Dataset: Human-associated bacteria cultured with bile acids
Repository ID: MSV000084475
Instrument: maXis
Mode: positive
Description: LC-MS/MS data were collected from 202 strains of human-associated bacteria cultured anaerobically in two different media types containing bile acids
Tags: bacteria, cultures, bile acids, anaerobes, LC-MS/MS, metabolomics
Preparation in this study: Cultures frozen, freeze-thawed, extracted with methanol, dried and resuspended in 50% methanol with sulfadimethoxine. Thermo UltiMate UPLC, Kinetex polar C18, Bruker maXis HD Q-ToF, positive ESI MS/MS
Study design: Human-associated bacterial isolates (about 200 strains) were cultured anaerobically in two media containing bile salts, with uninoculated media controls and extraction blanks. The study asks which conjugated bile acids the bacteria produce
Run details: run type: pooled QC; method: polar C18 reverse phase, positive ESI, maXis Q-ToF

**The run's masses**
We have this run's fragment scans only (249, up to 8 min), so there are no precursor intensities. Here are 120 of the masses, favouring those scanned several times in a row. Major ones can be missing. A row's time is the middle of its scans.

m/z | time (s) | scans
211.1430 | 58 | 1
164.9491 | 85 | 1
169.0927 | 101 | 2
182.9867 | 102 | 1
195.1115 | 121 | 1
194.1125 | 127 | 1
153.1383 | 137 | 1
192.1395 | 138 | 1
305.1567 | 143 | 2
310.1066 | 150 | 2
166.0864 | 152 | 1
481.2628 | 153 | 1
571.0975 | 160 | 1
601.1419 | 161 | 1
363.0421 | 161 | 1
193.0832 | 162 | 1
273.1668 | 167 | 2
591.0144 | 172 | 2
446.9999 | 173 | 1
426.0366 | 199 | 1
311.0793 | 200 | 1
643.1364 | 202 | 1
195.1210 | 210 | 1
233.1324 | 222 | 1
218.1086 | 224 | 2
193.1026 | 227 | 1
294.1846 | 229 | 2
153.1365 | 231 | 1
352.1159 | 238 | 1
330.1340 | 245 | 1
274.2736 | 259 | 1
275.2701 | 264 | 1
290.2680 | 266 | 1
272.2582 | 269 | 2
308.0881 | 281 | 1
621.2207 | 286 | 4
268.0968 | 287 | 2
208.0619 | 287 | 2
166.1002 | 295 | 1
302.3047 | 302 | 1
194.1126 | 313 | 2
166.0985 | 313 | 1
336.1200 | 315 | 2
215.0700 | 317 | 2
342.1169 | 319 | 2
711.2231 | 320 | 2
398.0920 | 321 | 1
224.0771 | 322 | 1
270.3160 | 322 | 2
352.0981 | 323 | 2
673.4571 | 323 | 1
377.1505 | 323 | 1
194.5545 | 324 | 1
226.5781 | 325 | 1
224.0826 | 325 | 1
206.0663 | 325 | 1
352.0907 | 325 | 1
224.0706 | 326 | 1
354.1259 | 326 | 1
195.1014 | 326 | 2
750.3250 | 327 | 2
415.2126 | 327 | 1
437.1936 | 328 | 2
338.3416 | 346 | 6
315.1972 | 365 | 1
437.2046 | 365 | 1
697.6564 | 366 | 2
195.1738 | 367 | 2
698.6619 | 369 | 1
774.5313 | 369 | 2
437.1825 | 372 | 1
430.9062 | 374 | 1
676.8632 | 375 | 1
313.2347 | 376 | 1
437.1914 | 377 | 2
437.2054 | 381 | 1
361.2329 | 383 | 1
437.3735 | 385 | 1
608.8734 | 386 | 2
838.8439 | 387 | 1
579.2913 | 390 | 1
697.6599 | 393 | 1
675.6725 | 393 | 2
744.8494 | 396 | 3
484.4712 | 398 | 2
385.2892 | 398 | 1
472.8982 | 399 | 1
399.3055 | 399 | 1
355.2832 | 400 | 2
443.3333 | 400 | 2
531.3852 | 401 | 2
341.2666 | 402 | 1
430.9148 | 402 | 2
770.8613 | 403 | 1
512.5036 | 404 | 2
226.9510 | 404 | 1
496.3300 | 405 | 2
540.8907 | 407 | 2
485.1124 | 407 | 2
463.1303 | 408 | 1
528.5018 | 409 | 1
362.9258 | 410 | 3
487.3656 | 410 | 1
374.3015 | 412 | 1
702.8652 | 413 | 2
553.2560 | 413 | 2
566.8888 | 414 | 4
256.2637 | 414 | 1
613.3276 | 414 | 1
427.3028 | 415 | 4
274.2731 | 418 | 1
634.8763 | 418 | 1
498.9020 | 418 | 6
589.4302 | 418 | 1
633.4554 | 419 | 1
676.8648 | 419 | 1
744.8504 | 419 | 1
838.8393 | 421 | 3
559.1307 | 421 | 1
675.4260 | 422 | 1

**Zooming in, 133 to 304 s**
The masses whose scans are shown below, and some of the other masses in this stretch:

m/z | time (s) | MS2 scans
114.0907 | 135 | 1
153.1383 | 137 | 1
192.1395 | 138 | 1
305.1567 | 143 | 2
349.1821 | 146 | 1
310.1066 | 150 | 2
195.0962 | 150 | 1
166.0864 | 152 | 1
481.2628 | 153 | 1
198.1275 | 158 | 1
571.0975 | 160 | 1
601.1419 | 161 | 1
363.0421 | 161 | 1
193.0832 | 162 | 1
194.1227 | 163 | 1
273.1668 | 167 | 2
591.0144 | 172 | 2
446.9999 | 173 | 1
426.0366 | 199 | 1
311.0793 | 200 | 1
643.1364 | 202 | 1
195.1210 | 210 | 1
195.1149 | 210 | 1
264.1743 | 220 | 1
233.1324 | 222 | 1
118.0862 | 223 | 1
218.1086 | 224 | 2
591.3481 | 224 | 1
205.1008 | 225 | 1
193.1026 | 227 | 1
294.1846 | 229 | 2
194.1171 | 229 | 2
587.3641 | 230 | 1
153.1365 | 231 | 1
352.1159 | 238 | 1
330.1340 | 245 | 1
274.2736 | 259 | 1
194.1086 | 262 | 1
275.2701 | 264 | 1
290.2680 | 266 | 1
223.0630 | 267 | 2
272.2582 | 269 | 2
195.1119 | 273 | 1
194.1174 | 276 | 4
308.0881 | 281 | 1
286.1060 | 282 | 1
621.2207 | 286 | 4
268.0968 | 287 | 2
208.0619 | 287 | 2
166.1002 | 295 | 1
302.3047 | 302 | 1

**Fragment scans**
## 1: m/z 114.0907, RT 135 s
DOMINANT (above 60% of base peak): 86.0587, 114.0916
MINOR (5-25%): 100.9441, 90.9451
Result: Ion formula C6H12NO+; adduct and structure open. This scan alone may not settle the call.

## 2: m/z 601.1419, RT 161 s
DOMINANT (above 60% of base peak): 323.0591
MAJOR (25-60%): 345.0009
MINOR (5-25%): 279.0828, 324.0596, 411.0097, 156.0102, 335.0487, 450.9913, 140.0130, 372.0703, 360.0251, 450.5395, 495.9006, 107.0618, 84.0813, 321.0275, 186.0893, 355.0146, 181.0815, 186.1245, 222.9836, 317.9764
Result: Small ions: 84.0813 C5H10N+.

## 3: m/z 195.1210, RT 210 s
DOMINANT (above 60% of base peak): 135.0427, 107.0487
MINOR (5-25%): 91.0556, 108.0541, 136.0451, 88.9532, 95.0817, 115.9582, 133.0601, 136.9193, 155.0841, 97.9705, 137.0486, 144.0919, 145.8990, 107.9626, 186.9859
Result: Ion formula C11H16NO2+; adduct and structure open. What was isolated is the M+1 isotope of that ion.

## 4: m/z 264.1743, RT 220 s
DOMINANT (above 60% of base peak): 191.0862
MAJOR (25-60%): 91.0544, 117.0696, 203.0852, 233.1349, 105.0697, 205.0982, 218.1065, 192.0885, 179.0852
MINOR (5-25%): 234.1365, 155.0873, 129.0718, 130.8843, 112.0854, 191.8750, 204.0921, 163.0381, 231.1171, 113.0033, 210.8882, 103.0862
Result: Ion formula C19H22N+; adduct and structure open. This scan alone may not settle the call. Some main peaks are unassigned, so the spectrum may be mixed.

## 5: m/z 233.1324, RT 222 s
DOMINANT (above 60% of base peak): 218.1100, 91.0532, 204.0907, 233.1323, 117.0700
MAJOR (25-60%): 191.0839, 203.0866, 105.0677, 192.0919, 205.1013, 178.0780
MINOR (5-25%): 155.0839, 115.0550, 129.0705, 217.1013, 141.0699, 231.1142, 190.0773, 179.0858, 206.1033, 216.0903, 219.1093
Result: Ion formula C18H17+; adduct and structure open.

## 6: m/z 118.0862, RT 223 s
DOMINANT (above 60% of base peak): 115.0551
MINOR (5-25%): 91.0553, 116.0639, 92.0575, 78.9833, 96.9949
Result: Ion formula C5H12NO2+; adduct and structure open. Some main peaks are unassigned, so the spectrum may be mixed.

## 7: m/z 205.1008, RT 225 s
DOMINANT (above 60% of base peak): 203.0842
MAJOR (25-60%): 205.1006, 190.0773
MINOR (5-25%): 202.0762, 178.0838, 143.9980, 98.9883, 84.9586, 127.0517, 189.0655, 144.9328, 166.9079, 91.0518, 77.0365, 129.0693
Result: Ion formula C16H13+; adduct and structure open. This scan alone may not settle the call.

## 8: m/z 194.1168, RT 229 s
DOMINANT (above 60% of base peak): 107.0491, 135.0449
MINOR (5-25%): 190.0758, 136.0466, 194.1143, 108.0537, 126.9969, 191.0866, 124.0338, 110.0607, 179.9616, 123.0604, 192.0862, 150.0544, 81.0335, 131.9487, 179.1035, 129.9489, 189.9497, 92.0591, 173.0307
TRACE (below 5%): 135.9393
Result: Ion formula probably C11H16NO2+. This scan alone may not settle the call. Confidence 0.89.
Annotated peaks: 150.0544: C8H8NO2+ | 135.0449: C8H7O2+ | 110.0607: C6H8NO+ | 107.0491: C7H7O+ | 81.0335: C5H5O+

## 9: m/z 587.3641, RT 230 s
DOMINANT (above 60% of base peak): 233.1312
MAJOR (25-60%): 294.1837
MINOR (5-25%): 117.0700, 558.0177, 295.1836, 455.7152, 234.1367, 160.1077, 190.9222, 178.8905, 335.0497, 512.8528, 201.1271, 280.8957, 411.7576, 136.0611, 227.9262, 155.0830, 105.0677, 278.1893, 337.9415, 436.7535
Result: [2M+H]+ of C20H23NO, probably Amitriptylinoxide, C[N+](C)([O-])CCC=C1c2ccccc2CCc2ccccc21. Confidence 0.71. Likely class: Dibenzocycloheptenes. Another ion of the same compound would help confirm this.
Annotated peaks: 294.1837: C20H24NO+ | 278.1893: C20H24N+ | 233.1312: C18H17+ (*CCC=C1c2ccccc2CCc2ccccc21) | 201.1271: C14H17O+ | 117.0700: C9H9+

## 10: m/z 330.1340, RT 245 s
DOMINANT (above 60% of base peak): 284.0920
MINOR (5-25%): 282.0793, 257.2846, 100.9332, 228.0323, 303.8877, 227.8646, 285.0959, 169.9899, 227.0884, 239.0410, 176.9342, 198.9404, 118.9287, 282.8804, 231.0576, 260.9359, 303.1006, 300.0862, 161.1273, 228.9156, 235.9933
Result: Likely formula C18H19NO5 ([M+H]+, ion C18H20NO5+). Some main peaks are unassigned, so the spectrum may be mixed.

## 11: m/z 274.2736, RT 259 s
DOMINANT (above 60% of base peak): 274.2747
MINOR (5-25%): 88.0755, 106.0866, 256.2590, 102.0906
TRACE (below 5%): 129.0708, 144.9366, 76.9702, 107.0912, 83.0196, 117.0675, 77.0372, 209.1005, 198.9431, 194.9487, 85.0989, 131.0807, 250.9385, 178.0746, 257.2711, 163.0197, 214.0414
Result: [M+H]+ of C16H35NO2; a weak lead is Lauryldiethanolamine, CCCCCCCCCCCCN(CCO)CCO or something close to it. Confidence 0.61. Likely class: Organonitrogen compounds.
Annotated peaks: 274.2747: C16H36NO2+ (precursor) | 106.0866: C4H12NO2+ | 102.0906: C5H12NO+ | 88.0755: C4H10NO+

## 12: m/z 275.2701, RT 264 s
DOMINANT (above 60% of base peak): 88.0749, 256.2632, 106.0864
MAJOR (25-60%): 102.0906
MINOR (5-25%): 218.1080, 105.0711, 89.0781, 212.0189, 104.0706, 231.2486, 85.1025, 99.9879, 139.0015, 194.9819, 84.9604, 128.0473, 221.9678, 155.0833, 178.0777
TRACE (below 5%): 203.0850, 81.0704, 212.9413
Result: Ion formula probably C15H35N2O2+. Confidence 0.82.
Annotated peaks: 106.0864: C4H12NO2+ | 104.0706: C4H10NO2+ | 102.0906: C5H12NO+ | 88.0749: C4H10NO+ | 81.0704: C6H9+

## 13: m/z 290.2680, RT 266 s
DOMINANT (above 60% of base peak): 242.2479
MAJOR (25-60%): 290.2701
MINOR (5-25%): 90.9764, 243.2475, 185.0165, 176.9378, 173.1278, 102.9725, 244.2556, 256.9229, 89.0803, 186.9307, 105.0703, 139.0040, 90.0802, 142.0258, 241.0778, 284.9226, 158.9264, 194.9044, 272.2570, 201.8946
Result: Ion formula C16H36NO3+; adduct and structure open. This scan alone may not settle the call.

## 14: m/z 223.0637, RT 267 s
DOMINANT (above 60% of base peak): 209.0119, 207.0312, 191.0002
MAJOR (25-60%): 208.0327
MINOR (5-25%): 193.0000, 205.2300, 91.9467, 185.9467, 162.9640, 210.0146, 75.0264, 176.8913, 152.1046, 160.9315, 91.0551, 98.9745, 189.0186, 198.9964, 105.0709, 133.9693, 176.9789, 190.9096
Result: Ion formula probably C9H19S3+. This scan alone may not settle the call. Some main peaks are unassigned, so the spectrum may be mixed.

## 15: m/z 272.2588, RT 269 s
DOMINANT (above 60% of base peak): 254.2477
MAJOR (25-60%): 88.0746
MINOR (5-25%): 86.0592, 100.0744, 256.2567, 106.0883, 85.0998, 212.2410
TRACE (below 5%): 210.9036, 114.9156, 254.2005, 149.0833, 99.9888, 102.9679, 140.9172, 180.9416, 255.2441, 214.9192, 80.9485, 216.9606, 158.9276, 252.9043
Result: Ion formula C16H34NO2+; adduct and structure open. This scan alone may not settle the call. Confidence 0.96.
Annotated peaks: 254.2477: C16H32NO+ | 86.0592: C4H8NO+

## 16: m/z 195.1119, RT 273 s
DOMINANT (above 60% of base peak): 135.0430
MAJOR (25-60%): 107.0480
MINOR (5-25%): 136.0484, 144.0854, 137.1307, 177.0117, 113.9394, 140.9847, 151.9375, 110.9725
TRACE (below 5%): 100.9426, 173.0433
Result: Ion formula C10H15N2O2+; adduct and structure open. This scan alone may not settle the call.

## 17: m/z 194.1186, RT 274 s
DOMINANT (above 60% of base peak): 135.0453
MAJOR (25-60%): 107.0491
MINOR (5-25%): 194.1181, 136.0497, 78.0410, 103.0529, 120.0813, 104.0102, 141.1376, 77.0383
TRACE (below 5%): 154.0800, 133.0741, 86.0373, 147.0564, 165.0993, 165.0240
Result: Ion formula probably C11H16NO2+. This scan alone may not settle the call.

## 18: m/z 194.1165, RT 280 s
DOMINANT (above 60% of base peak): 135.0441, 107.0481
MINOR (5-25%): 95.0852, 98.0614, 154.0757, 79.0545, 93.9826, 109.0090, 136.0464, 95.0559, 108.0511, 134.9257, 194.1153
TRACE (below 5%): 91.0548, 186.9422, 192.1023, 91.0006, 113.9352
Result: Ion formula probably C11H16NO2+. This scan alone may not settle the call. Confidence 0.82.
Annotated peaks: 194.1153: C11H16NO2+ (precursor) | 135.0441: C8H7O2+ | 107.0481: C7H7O+ | 95.0852: C7H11+ | 91.0548: C7H7+ | 79.0545: C6H7+
Chance of each structure for C11H16NO2 [M]+: (4-carboxyphenyl)methyl-trimethylazanium, C[N+](C)(C)Cc1ccc(C(=O)O)cc1: 0.10 | something else: 0.90

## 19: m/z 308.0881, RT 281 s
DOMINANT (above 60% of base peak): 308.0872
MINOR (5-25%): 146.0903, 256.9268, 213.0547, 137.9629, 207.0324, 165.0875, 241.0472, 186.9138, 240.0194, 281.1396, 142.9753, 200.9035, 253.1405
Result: Ion formula probably C16H15NNaO4+. Another ion of the same compound would help confirm this.

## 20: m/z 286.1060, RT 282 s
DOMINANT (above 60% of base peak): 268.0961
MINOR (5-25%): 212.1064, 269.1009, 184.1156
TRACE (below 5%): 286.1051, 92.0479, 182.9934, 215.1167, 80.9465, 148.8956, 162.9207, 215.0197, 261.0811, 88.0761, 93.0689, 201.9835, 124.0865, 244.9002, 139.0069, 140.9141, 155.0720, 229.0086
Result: Losses from the precursor: H2O to 268.0961, C2H2O3 to 212.1064. Formula candidates: C16H16NO4+ 0.83. Top candidate: [M+H]+ of C16H15NO4. Assuming C16H16NO4+: assigned ions: 268.0961 C16H14NO3+, 212.1064 C14H14NO+.

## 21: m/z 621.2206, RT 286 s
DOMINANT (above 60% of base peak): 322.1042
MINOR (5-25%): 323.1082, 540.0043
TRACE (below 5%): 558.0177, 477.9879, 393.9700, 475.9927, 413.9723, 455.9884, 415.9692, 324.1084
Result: Ion formula probably C34H34N2NaO8+. Confidence 0.81.
Annotated peaks: 322.1042: C17H17NNaO4+

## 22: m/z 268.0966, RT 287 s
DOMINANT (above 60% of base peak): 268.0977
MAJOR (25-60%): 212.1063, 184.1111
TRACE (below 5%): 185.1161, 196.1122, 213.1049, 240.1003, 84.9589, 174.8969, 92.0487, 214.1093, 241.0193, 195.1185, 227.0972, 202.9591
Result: Ion formula C16H14NO3+; adduct and structure open. Confidence 0.91. Likely class: Coumarins and derivatives. This scan alone may not settle the call.
Annotated peaks: 268.0977: C16H14NO3+ (precursor) | 212.1063: C14H14NO+ | 196.1122: C14H14N+ | 184.1111: C13H14N+

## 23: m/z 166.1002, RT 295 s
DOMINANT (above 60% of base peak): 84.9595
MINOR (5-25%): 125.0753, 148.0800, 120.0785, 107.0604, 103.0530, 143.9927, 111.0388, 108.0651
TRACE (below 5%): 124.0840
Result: Not annotated.

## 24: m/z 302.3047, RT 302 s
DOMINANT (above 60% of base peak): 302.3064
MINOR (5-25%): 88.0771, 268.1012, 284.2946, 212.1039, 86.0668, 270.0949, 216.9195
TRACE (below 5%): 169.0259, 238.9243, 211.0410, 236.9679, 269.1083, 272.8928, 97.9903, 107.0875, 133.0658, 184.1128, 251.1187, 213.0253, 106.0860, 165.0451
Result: Ion formula probably C18H40NO2+.

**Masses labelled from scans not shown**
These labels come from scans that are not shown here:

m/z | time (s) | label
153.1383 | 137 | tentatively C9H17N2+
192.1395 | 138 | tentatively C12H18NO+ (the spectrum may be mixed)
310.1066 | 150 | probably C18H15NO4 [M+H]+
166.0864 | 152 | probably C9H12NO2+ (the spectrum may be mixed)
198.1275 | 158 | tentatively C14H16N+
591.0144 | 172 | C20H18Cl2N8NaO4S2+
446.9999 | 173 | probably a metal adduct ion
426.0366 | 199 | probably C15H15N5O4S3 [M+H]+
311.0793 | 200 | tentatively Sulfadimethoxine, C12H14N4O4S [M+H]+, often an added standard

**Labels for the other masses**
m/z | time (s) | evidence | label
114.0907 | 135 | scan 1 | probably C6H12NO+
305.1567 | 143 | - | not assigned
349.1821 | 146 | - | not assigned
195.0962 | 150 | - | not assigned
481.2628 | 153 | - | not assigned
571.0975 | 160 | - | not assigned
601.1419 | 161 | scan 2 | not assigned
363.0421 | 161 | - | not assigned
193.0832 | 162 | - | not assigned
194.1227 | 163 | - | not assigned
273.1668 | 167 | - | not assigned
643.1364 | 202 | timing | probably [2M+Na]+ of the molecule that gives 311.0793 (tentatively Sulfadimethoxine), often an added standard
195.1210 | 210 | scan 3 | perhaps an isotope peak of C11H16NO2+
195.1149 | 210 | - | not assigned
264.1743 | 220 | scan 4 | probably C19H22N+ (the spectrum may be mixed)
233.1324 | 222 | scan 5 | probably C18H17+
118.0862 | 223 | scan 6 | probably C5H12NO2+ (the spectrum may be mixed)
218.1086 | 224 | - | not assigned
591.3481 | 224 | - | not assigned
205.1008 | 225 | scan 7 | probably C16H13+
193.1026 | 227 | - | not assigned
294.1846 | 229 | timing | probably [M+H]+ of the molecule that gives 587.3641 (likely Amitriptylinoxide)
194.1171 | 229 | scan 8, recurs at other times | tentatively C11H16NO2+ (perhaps background, or a peak's tail)
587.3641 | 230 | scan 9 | likely Amitriptylinoxide, C20H23NO [2M+H]+
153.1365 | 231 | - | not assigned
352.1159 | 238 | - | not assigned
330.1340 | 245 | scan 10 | probably C18H19NO5 [M+H]+ (the spectrum may be mixed)
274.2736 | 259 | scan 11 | tentatively Lauryldiethanolamine or an isomer, C16H35NO2 [M+H]+, usually a lab contaminant
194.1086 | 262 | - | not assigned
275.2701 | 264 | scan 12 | tentatively C15H35N2O2+
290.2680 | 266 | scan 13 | probably C16H36NO3+
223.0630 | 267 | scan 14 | tentatively C9H19S3+ (the spectrum may be mixed)
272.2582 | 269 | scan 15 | probably C16H34NO2+
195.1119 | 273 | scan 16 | probably C10H15N2O2+
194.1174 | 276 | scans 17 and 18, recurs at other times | tentatively C11H16NO2+ (perhaps background, or a peak's tail)
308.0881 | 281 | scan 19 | tentatively C16H15NNaO4+
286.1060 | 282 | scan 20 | not assigned
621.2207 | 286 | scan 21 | tentatively C34H34N2NaO8+
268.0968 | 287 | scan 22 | probably C16H14NO3+
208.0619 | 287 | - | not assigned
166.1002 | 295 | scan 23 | not assigned
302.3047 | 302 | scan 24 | tentatively C18H40NO2+

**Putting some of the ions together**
- At 200 s, 2 masses probably come from one molecule, tentatively Sulfadimethoxine (C12H14N4O4S), often an added standard: 311.0793 [M+H]+ and 643.1364 [2M+Na]+.
- At 230 s, 2 masses probably come from one molecule, likely Amitriptylinoxide (C20H23NO): 587.3641 [2M+H]+ and 294.1846 [M+H]+.